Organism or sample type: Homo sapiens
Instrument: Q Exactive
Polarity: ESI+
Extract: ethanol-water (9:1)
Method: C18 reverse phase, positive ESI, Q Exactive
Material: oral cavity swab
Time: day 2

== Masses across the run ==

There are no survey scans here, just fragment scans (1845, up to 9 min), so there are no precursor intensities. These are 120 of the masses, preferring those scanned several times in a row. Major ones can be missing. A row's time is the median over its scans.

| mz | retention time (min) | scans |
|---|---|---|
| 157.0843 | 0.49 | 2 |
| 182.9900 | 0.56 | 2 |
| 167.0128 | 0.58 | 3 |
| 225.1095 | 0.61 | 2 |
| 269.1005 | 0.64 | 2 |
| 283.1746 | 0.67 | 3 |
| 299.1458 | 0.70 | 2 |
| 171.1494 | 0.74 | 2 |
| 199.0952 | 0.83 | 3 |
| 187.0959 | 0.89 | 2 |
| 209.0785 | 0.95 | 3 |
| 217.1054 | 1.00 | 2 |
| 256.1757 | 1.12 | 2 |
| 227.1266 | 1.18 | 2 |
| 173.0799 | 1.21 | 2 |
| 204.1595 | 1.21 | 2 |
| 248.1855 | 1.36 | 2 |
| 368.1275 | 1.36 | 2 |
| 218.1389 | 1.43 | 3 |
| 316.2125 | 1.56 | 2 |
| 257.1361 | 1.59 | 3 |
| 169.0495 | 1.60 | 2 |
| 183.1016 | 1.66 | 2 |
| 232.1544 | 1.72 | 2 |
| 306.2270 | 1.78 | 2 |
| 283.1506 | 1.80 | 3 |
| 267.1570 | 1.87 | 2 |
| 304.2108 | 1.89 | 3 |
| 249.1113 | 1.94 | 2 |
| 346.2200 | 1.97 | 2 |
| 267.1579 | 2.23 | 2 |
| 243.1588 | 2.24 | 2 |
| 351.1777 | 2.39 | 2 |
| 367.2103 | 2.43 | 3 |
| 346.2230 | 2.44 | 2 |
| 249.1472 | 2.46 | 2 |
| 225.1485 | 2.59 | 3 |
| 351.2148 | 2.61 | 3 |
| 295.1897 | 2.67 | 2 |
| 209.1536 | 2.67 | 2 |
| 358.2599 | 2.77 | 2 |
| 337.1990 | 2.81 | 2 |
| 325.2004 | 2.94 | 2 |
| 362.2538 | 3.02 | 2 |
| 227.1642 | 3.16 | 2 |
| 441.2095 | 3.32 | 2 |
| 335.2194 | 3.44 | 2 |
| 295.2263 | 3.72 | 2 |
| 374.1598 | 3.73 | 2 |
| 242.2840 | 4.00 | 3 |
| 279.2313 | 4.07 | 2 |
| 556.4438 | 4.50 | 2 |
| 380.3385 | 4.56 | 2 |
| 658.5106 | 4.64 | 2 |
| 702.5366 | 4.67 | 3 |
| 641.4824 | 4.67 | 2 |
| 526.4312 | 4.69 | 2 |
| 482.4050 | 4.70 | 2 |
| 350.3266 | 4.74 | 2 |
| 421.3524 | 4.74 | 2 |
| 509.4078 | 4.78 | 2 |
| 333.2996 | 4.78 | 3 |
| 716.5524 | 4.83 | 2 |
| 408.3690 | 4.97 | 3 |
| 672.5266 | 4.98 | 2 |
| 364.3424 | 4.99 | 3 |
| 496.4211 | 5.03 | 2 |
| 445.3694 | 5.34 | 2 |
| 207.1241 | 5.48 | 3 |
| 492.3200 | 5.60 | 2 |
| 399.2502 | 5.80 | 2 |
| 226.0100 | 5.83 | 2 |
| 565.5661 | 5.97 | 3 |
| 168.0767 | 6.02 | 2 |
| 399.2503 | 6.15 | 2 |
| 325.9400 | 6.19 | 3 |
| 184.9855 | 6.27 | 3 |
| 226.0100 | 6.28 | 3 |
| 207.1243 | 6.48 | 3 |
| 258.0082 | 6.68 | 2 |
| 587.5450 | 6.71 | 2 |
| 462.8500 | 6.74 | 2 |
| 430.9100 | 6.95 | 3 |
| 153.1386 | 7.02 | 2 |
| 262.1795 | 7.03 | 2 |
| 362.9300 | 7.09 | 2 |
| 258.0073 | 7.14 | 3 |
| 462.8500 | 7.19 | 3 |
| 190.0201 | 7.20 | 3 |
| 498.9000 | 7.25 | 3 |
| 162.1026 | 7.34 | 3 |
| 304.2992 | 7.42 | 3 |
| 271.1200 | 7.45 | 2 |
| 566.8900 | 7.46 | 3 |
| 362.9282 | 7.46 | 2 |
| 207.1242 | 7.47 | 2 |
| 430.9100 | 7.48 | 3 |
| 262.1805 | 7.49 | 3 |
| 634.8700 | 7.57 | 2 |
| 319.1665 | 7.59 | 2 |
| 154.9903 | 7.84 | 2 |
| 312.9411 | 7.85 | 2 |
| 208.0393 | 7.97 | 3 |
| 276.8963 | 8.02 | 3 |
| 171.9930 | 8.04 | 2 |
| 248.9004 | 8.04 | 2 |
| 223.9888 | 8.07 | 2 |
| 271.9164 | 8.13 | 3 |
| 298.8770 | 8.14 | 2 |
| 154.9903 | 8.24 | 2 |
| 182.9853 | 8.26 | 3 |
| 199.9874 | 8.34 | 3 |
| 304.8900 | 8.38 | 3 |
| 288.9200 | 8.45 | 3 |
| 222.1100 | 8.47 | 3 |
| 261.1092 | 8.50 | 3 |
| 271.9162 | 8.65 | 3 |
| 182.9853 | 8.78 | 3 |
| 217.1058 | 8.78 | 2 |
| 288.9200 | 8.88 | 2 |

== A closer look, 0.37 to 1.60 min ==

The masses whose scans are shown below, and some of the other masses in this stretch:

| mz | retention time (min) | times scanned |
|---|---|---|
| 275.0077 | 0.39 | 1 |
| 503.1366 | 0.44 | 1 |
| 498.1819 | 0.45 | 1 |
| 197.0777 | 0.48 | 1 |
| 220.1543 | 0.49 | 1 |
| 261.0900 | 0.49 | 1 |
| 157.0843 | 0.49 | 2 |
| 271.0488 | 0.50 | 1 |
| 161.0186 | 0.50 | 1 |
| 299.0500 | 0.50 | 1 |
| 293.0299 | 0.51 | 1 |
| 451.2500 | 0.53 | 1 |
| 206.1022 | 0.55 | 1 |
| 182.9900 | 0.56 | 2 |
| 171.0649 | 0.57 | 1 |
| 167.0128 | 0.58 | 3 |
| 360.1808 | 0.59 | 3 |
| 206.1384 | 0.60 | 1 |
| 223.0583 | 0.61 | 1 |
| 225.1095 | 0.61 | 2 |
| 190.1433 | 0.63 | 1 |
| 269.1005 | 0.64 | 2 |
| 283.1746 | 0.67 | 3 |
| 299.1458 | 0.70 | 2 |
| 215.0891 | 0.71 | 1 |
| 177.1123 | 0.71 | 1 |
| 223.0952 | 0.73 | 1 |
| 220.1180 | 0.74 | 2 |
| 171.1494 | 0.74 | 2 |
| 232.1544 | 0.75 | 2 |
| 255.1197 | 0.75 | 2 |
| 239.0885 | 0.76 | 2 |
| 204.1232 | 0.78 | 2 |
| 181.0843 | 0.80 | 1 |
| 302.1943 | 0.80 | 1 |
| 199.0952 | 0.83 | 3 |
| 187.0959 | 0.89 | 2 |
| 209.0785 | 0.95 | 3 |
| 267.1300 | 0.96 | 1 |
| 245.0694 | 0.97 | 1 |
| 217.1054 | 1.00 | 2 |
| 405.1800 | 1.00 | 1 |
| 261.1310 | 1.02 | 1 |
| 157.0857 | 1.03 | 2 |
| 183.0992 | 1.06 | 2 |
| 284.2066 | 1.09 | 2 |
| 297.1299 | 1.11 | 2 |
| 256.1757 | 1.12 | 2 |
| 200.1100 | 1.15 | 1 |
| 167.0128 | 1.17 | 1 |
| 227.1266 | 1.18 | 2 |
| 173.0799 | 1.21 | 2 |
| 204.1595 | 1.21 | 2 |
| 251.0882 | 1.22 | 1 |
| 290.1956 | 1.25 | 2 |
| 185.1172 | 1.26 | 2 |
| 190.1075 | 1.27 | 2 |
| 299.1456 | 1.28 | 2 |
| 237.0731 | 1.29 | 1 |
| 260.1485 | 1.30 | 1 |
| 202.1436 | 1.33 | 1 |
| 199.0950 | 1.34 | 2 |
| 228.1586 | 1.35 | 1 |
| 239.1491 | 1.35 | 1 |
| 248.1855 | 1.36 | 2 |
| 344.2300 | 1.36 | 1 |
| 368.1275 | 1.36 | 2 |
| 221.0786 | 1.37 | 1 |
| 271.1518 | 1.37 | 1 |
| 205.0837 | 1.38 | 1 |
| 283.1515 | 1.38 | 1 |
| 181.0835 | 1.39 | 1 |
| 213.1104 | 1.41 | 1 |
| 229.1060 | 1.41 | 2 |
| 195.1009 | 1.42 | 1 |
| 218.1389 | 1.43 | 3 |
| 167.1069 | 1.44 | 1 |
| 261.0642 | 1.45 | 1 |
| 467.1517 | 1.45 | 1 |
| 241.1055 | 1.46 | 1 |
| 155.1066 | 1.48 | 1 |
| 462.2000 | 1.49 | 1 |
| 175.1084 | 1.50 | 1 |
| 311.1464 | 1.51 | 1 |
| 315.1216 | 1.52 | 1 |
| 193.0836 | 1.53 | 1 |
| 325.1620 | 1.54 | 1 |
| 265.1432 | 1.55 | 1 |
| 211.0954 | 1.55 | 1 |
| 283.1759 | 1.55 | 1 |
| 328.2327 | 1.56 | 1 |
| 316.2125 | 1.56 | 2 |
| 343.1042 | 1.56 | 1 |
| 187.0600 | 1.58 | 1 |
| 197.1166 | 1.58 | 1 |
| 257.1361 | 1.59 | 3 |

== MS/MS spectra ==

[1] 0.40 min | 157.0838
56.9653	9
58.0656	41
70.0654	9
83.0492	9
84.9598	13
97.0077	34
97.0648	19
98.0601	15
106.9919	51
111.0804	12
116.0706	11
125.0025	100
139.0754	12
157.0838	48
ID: Tentative composition C6H14NaO3+. This scan alone may not settle the call. Some main peaks are unassigned, so the spectrum may be mixed.

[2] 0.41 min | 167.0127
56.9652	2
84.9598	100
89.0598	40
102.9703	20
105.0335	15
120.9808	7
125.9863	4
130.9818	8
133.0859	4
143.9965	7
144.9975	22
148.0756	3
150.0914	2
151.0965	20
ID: Likely inorganic or metal-containing ion. This scan alone may not settle the call. Estimated probability 0.78.

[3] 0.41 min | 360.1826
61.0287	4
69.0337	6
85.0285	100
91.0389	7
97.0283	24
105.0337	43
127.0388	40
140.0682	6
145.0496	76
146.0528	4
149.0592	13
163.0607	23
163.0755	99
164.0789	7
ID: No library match. No confident formula. By mass alone: 91.0389 C3H7O3+, 85.0285 C4H5O2+, 69.0337 C4H5O+.

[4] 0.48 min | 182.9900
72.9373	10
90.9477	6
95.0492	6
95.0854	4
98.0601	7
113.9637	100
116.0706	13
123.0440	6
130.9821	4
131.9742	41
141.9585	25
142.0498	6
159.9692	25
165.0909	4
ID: Likely inorganic or metal-containing ion. This scan alone may not settle the call. Estimated probability 0.78.

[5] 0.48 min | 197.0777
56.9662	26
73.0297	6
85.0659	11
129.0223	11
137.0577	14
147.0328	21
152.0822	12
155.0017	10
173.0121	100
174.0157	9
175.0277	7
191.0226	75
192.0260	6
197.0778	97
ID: Tentative composition C8H14NaO4+. This scan alone may not settle the call. Some main peaks are unassigned, so the spectrum may be mixed.

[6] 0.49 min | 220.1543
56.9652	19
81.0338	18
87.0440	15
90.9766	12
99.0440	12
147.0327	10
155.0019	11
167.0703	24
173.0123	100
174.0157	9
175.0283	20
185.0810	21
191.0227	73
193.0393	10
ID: Composition C10H22NO4+; not identified further. This scan alone may not settle the call. Some main peaks are unassigned, so the spectrum may be mixed.

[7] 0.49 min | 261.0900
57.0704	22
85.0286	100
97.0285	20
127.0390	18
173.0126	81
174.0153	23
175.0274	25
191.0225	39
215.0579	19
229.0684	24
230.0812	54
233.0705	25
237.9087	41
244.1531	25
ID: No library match. No confident formula. By mass alone: 127.0390 C6H7O3+, 97.0285 C5H5O2+, 85.0286 C4H5O2+, 57.0704 C4H9+.

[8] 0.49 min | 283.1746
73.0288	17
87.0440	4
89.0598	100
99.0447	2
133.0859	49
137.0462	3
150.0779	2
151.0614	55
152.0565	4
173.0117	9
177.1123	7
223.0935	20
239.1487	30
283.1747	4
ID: [M+H]+ of C12H26O7, probably Hexaethylene glycol, OCCOCCOCCOCCOCCOCCO. Estimated probability 0.77.
Assigned peaks:
283.1747 = C12H27O7+ (precursor)
239.1487 = C10H23O6+ loss of C2H4O
177.1123 = C8H17O4+ (*CCOCCOCCOCCO)
133.0859 = C6H13O3+ (*CCOCCOCCO)
89.0598 = C4H9O2+ (*CCOCCO)
73.0288 = C3H5O2+
Possible structures for C12H26O7 [M+H]+ (probability):
Hexaethylene glycol, OCCOCCOCCOCCOCCOCCO, p=0.77
not listed, p=0.23

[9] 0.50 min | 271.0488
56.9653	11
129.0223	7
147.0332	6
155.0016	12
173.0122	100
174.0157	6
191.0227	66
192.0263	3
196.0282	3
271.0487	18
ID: Likely metal adduct ion. Estimated probability 0.67.

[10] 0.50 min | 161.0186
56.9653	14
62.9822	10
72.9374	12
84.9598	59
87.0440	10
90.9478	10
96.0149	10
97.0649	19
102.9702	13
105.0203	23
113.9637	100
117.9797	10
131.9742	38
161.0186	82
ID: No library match. No confident formula.

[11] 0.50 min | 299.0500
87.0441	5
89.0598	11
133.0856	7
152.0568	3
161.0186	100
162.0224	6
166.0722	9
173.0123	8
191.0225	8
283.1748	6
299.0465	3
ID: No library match. Formula candidates: C14H16ClO3S+ 0.09. By mass alone: 89.0598 C4H9O2+.

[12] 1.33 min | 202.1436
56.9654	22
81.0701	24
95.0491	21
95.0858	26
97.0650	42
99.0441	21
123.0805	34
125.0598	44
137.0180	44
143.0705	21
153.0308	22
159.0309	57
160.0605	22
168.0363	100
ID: Ion C10H20NO3+, likely [M+NH4]+ of C10H16O3; structure open. Some main peaks are unassigned, so the spectrum may be mixed.

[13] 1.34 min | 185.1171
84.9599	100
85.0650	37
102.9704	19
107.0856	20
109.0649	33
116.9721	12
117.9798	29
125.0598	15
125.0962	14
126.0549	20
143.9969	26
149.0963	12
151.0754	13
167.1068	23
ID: Comes out with scan 12, and together they fit one molecule, C10H16O3, as [M+NH4]+ there and [M+H]+ here. That would make the ion C10H17O3+.

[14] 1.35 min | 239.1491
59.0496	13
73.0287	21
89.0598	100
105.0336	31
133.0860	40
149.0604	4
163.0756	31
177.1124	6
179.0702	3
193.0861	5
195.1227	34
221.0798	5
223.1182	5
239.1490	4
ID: [M+H]+ of C10H22O6, probably pentaethylene glycol, OCCOCCOCCOCCOCCO. Estimated probability 0.84. Class: Organooxygen compounds.
Assigned peaks:
239.1490 = C10H23O6+ (precursor)
223.1182 = C9H19O6+ loss of CH4
195.1227 = C8H19O5+ loss of C2H4O
177.1124 = C8H17O4+ (*CCOCCOCCOCCO)
133.0860 = C6H13O3+ (*CCOCCOCCO)
105.0336 = C7H5O+
89.0598 = C4H9O2+ (*CCOCCO)
73.0287 = C3H5O2+
59.0496 = C3H7O+
Possible structures for C10H22O6 [M+H]+ (probability):
pentaethylene glycol, OCCOCCOCCOCCOCCO, p=0.84
not listed, p=0.16

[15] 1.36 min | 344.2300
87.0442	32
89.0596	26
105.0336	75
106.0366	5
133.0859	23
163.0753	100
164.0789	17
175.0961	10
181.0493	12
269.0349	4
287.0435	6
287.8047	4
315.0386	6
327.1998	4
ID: [M+NH4]+ of C14H30O8, probably heptaethylene glycol, OCCOCCOCCOCCOCCOCCOCCO. Estimated probability 0.73. Class: Organooxygen compounds.
Assigned peaks:
175.0961 = C8H15O4+
163.0753 = C10H11O2+
133.0859 = C6H13O3+ (*CCOCCOCCO)
105.0336 = C7H5O+
89.0596 = C4H9O2+ (*CCOCCO)
87.0442 = C4H7O2+
Possible structures for C14H30O8 [M+NH4]+ (probability):
heptaethylene glycol, OCCOCCOCCOCCOCCOCCOCCO, p=0.73
not listed, p=0.27

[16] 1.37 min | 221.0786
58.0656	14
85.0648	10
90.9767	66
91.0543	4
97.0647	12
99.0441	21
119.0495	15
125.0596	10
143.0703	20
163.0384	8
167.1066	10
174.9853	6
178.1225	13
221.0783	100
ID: Tentative composition C10H14NaO4+. This scan alone may not settle the call.

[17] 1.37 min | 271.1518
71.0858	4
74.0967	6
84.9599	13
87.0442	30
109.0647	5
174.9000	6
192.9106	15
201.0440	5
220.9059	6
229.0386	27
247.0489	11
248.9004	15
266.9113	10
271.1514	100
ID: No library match. No confident formula. By mass alone: 87.0442 C4H7O2+, 74.0967 C4H12N+, 71.0858 C5H11+.

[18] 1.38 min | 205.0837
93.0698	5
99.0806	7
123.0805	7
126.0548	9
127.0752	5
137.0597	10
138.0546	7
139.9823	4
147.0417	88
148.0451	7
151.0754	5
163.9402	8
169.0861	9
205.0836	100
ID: Tentative composition C10H14NaO3+. Estimated probability 0.65.
Assigned peaks:
205.0836 = C10H14NaO3+ (precursor)
169.0861 = C9H13O3+ loss of CHNa
151.0754 = C9H11O2+ loss of CH3NaO
147.0417 = C7H8NaO2+ loss of C3H6O
137.0597 = C8H9O2+ loss of C2H5NaO
127.0752 = C7H11O2+ loss of C3H3NaO
123.0805 = C8H11O+ loss of C2H3NaO2
99.0806 = C6H11O+
93.0698 = C7H9+
Possible structures for C10H14O3 [M+Na]+ (probability):
2,2,6-trimethyl-7,7a-dihydro-3aH-1,3-benzodioxol-4-one, CC1=CC(=O)C2OC(C)(C)OC2C1, p=0.05
2,2-dimethyl-4,4a,8,8a-tetrahydro-1,3-benzodioxin-5-one, CC1(C)OCC2C(=O)C=CCC2O1, p=0.04
2,2,3a-trimethyl-4,7a-dihydro-1,3-benzodioxol-5-one, CC1(C)OC2C=CC(=O)CC2(C)O1, p=0.03
not listed, p=0.88

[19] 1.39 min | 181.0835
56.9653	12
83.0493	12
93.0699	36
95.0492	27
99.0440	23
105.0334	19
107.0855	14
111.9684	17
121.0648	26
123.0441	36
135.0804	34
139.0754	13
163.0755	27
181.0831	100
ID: Tentative composition C8H14NaO3+. This scan alone may not settle the call.

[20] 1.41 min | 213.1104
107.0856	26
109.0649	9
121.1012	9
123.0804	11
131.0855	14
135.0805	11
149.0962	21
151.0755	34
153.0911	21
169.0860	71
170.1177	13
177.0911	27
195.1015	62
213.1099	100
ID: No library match. No confident formula. By mass alone: 149.0962 C10H13O+, 135.0805 C9H11O+, 121.1012 C9H13+, 109.0649 C7H9O+, 107.0856 C8H11+.

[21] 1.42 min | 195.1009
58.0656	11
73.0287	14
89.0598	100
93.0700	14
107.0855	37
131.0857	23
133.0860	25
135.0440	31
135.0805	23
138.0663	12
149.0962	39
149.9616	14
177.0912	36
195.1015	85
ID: Ion C11H15O3+, likely [M+H]+ of C11H14O3; structure open. Estimated probability 0.83.
Assigned peaks:
195.1015 = C11H15O3+ (precursor)
177.0912 = C11H13O2+ loss of H2O
149.0962 = C10H13O+ loss of CH2O2
135.0805 = C9H11O+ loss of C2H4O2
135.0440 = C8H7O2+ loss of C3H8O
131.0857 = C10H11+ loss of CH2O2 + H2O
107.0855 = C8H11+ loss of C3H4O3
93.0700 = C7H9+
73.0287 = C3H5O2+

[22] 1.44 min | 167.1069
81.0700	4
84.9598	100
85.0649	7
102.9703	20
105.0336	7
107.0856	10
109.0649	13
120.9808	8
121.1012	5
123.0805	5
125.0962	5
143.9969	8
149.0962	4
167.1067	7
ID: Ion C10H15O2+, likely [M+H]+ of C10H14O2; structure open. Some main peaks are unassigned, so the spectrum may be mixed.

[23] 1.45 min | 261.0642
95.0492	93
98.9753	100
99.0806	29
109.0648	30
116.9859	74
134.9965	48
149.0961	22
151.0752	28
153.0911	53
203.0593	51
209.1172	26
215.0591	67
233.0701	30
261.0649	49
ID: Probably not a sample metabolite as such: calcium adduct ion, CaC9H17O6+. Estimated probability 0.55.

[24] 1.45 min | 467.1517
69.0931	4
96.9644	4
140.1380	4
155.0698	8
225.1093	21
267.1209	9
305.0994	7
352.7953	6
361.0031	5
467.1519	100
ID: Tentative composition C20H28NaO11+. Estimated probability 0.61.
Assigned peaks:
467.1519 = C20H28NaO11+ (precursor)
305.0994 = C14H18NaO6+
267.1209 = C12H20NaO5+
225.1093 = C10H18NaO4+
155.0698 = C8H11O3+

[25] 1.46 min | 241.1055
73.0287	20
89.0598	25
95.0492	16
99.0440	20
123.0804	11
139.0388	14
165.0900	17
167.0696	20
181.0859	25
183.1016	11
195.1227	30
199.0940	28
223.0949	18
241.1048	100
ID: Tentative composition C10H18NaO5+. This ion alone may not settle the call. Estimated probability 0.68.
Assigned peaks:
241.1048 = C10H18NaO5+ (precursor)
223.0949 = C10H16NaO4+ loss of H2O
199.0940 = C8H16NaO4+ loss of C2H2O
183.1016 = C10H15O3+
181.0859 = C10H13O3+
167.0696 = C9H11O3+
139.0388 = C7H7O3+
123.0804 = C8H11O+
99.0440 = C5H7O2+
95.0492 = C6H7O+
89.0598 = C4H9O2+
73.0287 = C3H5O2+

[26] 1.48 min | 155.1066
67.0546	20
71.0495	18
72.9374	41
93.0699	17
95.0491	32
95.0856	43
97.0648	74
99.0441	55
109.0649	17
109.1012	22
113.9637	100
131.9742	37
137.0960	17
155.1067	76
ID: Ion C9H15O2+, likely [M+H]+ of C9H14O2; structure open. Estimated probability 0.85.
Assigned peaks:
155.1067 = C9H15O2+ (precursor)
137.0960 = C9H13O+ loss of H2O
109.1012 = C8H13+ loss of CH2O2
109.0649 = C7H9O+ loss of C2H6O
99.0441 = C5H7O2+ loss of C4H8
97.0648 = C6H9O+ loss of C3H6O
95.0856 = C7H11+ loss of C2H4O2
95.0491 = C6H7O+ loss of C3H8O
93.0699 = C7H9+ loss of C2H6O2
71.0495 = C4H7O+ loss of C5H8O
67.0546 = C5H7+ loss of C4H8O2

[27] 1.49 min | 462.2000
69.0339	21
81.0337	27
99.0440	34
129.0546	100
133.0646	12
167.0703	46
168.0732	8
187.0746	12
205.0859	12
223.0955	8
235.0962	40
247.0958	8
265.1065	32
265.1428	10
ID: Ion C20H32NO11+, likely [M+NH4]+ of C20H28O11; structure open. Estimated probability 0.79.
Assigned peaks:
265.1428 = C15H21O4+
265.1065 = C14H17O5+
247.0958 = C14H15O4+
235.0962 = C13H15O4+
223.0955 = C12H15O4+
205.0859 = C12H13O3+
187.0746 = C12H11O2+
167.0703 = C9H11O3+
133.0646 = C9H9O+
129.0546 = C6H9O3+
99.0440 = C5H7O2+
81.0337 = C5H5O+
69.0339 = C4H5O+

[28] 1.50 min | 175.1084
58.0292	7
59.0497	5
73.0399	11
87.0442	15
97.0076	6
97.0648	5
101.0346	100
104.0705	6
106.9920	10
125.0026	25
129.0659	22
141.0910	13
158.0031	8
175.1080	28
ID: Ion C7H15N2O3+, likely [M+H]+ of C7H14N2O3; structure open. Estimated probability 0.84.
Assigned peaks:
175.1080 = C7H15N2O3+ (precursor)
129.0659 = C5H9N2O2+ loss of C2H6O
104.0705 = C4H10NO2+ loss of C3H5NO
101.0346 = C3H5N2O2+ loss of C4H10O
97.0648 = C6H9O+ loss of CH6N2O2
87.0442 = C4H7O2+ loss of C3H8N2O
73.0399 = C2H5N2O+
59.0497 = C3H7O+
58.0292 = C2H4NO+
Possible structures for C7H14N2O3 [M+H]+ (probability):
4,5-diethoxyimidazolidin-2-one, CCOC1NC(=O)NC1OCC, p=0.34
not listed, p=0.66

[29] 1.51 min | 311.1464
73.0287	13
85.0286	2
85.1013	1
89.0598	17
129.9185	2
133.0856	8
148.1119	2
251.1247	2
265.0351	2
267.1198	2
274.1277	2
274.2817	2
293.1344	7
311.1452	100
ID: Ion C14H24NaO6+, likely [M+Na]+ of C14H24O6; structure open. Estimated probability 0.73.
Assigned peaks:
311.1452 = C14H24NaO6+ (precursor)
267.1198 = C12H20NaO5+ loss of C2H4O
251.1247 = C12H20NaO4+ loss of C2H4O2
133.0856 = C6H13O3+
89.0598 = C4H9O2+
85.1013 = C6H13+
85.0286 = C4H5O2+
73.0287 = C3H5O2+

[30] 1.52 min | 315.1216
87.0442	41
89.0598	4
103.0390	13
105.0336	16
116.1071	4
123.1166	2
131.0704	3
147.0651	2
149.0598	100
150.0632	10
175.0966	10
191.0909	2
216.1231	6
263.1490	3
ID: [M+H]+ of C18H18O5, probably Diethylene glycol dibenzoate, O=C(OCCOCCOC(=O)c1ccccc1)c1ccccc1. This scan alone may not settle the call. Estimated probability 0.74.
Assigned peaks:
149.0598 = C9H9O2+ (*CCOC(=O)c1ccccc1)
105.0336 = C7H5O+ benzoyl
103.0390 = C4H7O3+
87.0442 = C4H7O2+
Possible structures for C18H18O5 [M+H]+ (probability):
Diethylene glycol dibenzoate, O=C(OCCOCCOC(=O)c1ccccc1)c1ccccc1, p=0.74
not listed, p=0.26

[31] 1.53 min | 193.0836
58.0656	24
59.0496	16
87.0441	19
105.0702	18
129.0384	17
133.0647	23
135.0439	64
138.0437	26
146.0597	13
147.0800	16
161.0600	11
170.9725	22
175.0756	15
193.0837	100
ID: Tentative composition C9H14NaO3+. This spectrum alone may not be enough to confirm it.

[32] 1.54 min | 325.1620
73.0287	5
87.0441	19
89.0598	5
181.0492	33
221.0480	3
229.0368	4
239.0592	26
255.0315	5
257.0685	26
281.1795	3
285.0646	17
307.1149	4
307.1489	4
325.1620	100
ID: Composition C15H26NaO6+; not identified further. This scan alone may not settle the call.

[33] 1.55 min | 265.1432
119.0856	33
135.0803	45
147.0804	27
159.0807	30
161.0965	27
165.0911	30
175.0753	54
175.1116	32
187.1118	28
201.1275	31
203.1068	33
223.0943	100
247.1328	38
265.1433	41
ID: Ion C15H21O4+, likely [M+H]+ of C15H20O4; structure open. Estimated probability 0.83.
Assigned peaks:
265.1433 = C15H21O4+ (precursor)
247.1328 = C15H19O3+ loss of H2O
203.1068 = C13H15O2+ loss of C2H6O2
201.1275 = C14H17O+ loss of CH2O2 + H2O
187.1118 = C13H15O+ loss of C2H6O3
175.1116 = C12H15O+ loss of C3H6O3
175.0753 = C11H11O2+ loss of C4H10O2
165.0911 = C10H13O2+
161.0965 = C11H13O+
159.0807 = C11H11O+
147.0804 = C10H11O+
135.0803 = C9H11O+
119.0856 = C9H11+

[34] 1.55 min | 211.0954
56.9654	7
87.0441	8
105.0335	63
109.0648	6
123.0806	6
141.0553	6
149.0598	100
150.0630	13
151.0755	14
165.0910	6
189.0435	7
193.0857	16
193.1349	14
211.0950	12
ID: Tentatively 2-(2-Hydroxyethoxy)ethyl benzoate, O=C(OCCOCCO)c1ccccc1 (C11H14O4, [M+H]+). Estimated probability 0.70. Class: Benzene and substituted derivatives.
Assigned peaks:
211.0950 = C11H15O4+ (precursor)
193.0857 = C11H13O3+ loss of H2O
165.0910 = C10H13O2+ loss of CH2O2
151.0755 = C9H11O2+ loss of C2H4O2
149.0598 = C9H9O2+ loss of C2H6O2
141.0553 = C7H9O3+ loss of C4H6O
123.0806 = C8H11O+ loss of C3H4O3
109.0648 = C7H9O+
105.0335 = C7H5O+
87.0441 = C4H7O2+
Possible structures for C11H14O4 [M+H]+ (probability):
2-(2-Hydroxyethoxy)ethyl benzoate, O=C(OCCOCCO)c1ccccc1, p=0.70
not listed, p=0.30

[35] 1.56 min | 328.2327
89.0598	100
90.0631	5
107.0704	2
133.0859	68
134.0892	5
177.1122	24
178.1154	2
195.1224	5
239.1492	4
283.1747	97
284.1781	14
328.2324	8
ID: Tentatively CCOCCOCCOCCOCCOCCOCCO (C14H30O7, [M+NH4]+). Estimated probability 0.63. Class: Organooxygen compounds.
Assigned peaks:
328.2324 = C14H34NO7+ (precursor)
283.1747 = C12H27O7+ loss of C2H7N
239.1492 = C10H23O6+ loss of C4H11NO
195.1224 = C8H19O5+
177.1122 = C8H17O4+
133.0859 = C6H13O3+
89.0598 = C4H9O2+
Possible structures for C14H30O7 [M+NH4]+ (probability):
CCOCCOCCOCCOCCOCCOCCO, p=0.63
not listed, p=0.37

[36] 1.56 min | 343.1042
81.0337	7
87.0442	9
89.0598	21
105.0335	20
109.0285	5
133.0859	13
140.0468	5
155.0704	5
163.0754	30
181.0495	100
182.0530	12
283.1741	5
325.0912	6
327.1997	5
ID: Tentatively COc1cc(C(=O)OCC2OC(O)C(O)C(O)C2O)cc(OC)c1O or a related isomer (C15H20O10, [M+H-H2O]+). Estimated probability 0.55.
Assigned peaks:
325.0912 = C15H17O8+ loss of H2O
181.0495 = C9H9O4+
163.0754 = C10H11O2+
155.0704 = C8H11O3+
133.0859 = C6H13O3+
109.0285 = C6H5O2+
105.0335 = C7H5O+
89.0598 = C4H9O2+
87.0442 = C4H7O2+
81.0337 = C5H5O+

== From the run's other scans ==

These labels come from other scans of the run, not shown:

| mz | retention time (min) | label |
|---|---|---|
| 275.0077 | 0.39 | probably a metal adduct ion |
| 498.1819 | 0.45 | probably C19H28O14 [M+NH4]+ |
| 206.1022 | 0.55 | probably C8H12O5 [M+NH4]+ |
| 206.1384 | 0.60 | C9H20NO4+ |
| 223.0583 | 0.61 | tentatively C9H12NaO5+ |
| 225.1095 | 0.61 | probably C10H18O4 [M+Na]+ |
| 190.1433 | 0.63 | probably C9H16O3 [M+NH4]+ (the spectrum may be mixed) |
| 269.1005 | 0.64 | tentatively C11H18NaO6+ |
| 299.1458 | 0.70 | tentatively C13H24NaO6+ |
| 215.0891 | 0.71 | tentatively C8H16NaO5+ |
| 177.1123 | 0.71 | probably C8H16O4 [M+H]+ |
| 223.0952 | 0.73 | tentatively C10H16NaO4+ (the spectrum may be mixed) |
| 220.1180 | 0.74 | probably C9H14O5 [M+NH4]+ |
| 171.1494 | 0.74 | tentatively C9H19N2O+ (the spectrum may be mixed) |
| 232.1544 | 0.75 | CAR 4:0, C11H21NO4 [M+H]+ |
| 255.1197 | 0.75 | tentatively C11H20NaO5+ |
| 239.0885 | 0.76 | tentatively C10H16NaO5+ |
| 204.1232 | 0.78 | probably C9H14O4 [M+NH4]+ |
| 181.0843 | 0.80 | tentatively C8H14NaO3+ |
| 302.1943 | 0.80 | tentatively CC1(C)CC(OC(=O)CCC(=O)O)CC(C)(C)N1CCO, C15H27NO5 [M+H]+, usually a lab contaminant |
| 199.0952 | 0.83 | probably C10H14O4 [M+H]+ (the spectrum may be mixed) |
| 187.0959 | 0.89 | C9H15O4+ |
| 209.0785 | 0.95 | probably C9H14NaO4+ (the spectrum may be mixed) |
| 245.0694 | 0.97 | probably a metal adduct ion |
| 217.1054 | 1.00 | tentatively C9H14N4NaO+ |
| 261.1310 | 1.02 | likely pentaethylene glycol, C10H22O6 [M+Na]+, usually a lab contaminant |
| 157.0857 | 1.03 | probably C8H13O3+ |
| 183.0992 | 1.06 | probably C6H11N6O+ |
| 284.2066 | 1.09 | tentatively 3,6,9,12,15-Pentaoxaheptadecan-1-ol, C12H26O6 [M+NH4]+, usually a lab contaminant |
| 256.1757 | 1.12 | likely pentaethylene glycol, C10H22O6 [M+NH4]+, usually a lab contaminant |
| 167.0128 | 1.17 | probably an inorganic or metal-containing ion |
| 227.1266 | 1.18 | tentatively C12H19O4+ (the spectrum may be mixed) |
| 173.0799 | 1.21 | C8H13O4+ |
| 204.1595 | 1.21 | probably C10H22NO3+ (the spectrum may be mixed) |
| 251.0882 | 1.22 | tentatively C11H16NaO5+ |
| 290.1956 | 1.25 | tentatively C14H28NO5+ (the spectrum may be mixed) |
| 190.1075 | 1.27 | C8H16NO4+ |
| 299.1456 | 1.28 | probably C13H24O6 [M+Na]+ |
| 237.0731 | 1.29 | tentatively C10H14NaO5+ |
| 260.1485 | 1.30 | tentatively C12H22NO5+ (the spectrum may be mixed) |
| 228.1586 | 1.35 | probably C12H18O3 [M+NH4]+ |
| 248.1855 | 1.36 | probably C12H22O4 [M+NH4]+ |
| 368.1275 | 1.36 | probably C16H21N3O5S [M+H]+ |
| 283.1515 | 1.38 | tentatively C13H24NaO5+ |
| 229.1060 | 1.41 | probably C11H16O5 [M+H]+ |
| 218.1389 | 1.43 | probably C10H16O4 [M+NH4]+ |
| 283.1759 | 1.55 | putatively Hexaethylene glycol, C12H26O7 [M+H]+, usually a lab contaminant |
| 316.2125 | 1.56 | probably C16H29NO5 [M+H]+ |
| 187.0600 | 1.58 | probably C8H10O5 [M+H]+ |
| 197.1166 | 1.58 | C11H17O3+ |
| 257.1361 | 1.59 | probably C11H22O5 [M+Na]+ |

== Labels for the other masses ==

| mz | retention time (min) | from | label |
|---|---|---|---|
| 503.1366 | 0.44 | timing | probably [M+Na]+ of the molecule that gives 498.1819 (C19H28O14) |
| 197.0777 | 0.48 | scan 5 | tentatively C8H14NaO4+ (the spectrum may be mixed) |
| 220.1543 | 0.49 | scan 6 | probably C10H22NO4+ (the spectrum may be mixed) |
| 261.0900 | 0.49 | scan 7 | unknown |
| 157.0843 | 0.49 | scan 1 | tentatively C6H14NaO3+ (the spectrum may be mixed) |
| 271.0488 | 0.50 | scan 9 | probably a metal adduct ion |
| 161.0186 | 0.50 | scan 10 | unknown |
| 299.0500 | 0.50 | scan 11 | unknown |
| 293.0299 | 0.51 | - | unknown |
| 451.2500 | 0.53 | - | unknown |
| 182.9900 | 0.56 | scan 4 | probably an inorganic or metal-containing ion |
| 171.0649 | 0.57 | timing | probably [M+H-H2O]+ of the molecule that gives 206.1022 (C8H12O5) |
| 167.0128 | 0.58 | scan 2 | probably an inorganic or metal-containing ion |
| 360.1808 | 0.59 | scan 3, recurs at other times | unknown (perhaps background, or a peak's tail) |
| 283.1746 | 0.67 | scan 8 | likely Hexaethylene glycol, C12H26O7 [M+H]+, usually a lab contaminant |
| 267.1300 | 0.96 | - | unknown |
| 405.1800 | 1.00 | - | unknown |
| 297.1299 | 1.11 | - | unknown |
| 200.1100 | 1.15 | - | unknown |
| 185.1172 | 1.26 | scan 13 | probably C10H16O3 [M+H]+ (the spectrum may be mixed) |
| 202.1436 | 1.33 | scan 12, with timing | probably [M+NH4]+ of the molecule that gives 185.1172 (C10H16O3) |
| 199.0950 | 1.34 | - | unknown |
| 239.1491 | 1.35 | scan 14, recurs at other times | likely pentaethylene glycol, C10H22O6 [M+H]+, usually a lab contaminant (perhaps background, or a peak's tail) |
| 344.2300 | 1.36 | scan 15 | likely heptaethylene glycol, C14H30O8 [M+NH4]+, usually a lab contaminant |
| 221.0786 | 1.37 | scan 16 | tentatively C10H14NaO4+ |
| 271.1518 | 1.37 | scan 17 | unknown |
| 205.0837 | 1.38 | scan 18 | tentatively C10H14NaO3+ |
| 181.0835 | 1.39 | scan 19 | tentatively C8H14NaO3+ |
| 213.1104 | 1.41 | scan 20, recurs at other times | unknown (perhaps background, or a peak's tail) |
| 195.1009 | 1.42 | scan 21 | probably C11H14O3 [M+H]+ |
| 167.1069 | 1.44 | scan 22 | probably C10H14O2 [M+H]+ (the spectrum may be mixed) |
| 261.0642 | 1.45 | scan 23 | probably a calcium adduct ion |
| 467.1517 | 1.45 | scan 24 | tentatively C20H28NaO11+ |
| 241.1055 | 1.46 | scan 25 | tentatively C10H18NaO5+ |
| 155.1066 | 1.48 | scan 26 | probably C9H14O2 [M+H]+ |
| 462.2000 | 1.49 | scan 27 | probably C20H28O11 [M+NH4]+ |
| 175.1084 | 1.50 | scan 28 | probably C7H14N2O3 [M+H]+ |
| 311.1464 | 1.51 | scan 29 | probably C14H24O6 [M+Na]+ |
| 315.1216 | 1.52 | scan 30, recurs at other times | likely Diethylene glycol dibenzoate, C18H18O5 [M+H]+, usually a lab contaminant (perhaps background, or a peak's tail) |
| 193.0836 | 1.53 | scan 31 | tentatively C9H14NaO3+ |
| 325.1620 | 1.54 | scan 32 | probably C15H26NaO6+ |
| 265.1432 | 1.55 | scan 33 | probably C15H20O4 [M+H]+ |
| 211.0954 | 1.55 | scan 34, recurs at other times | tentatively 2-(2-Hydroxyethoxy)ethyl benzoate, C11H14O4 [M+H]+, usually a lab contaminant (perhaps background, or a peak's tail) |
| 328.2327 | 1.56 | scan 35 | tentatively CCOCCOCCOCCOCCOCCOCCO, C14H30O7 [M+NH4]+, usually a lab contaminant |
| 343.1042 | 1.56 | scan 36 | tentatively COc1cc(C(=O)OCC2OC(O)C(O)C(O)C2O)cc(OC)c1O or an isomer, C15H20O10 [M+H-H2O]+ |

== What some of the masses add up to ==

- At 0.45 min, 2 masses probably come from one molecule, C19H28O14: 498.1819 [M+NH4]+ and 503.1366 [M+Na]+.
- At 0.55 min, 2 masses probably come from one molecule, C8H12O5: 206.1022 [M+NH4]+ and 171.0649 [M+H-H2O]+.
- At 1.26 min, 2 masses probably come from one molecule, C10H16O3: 185.1172 [M+H]+ and 202.1436 [M+NH4]+.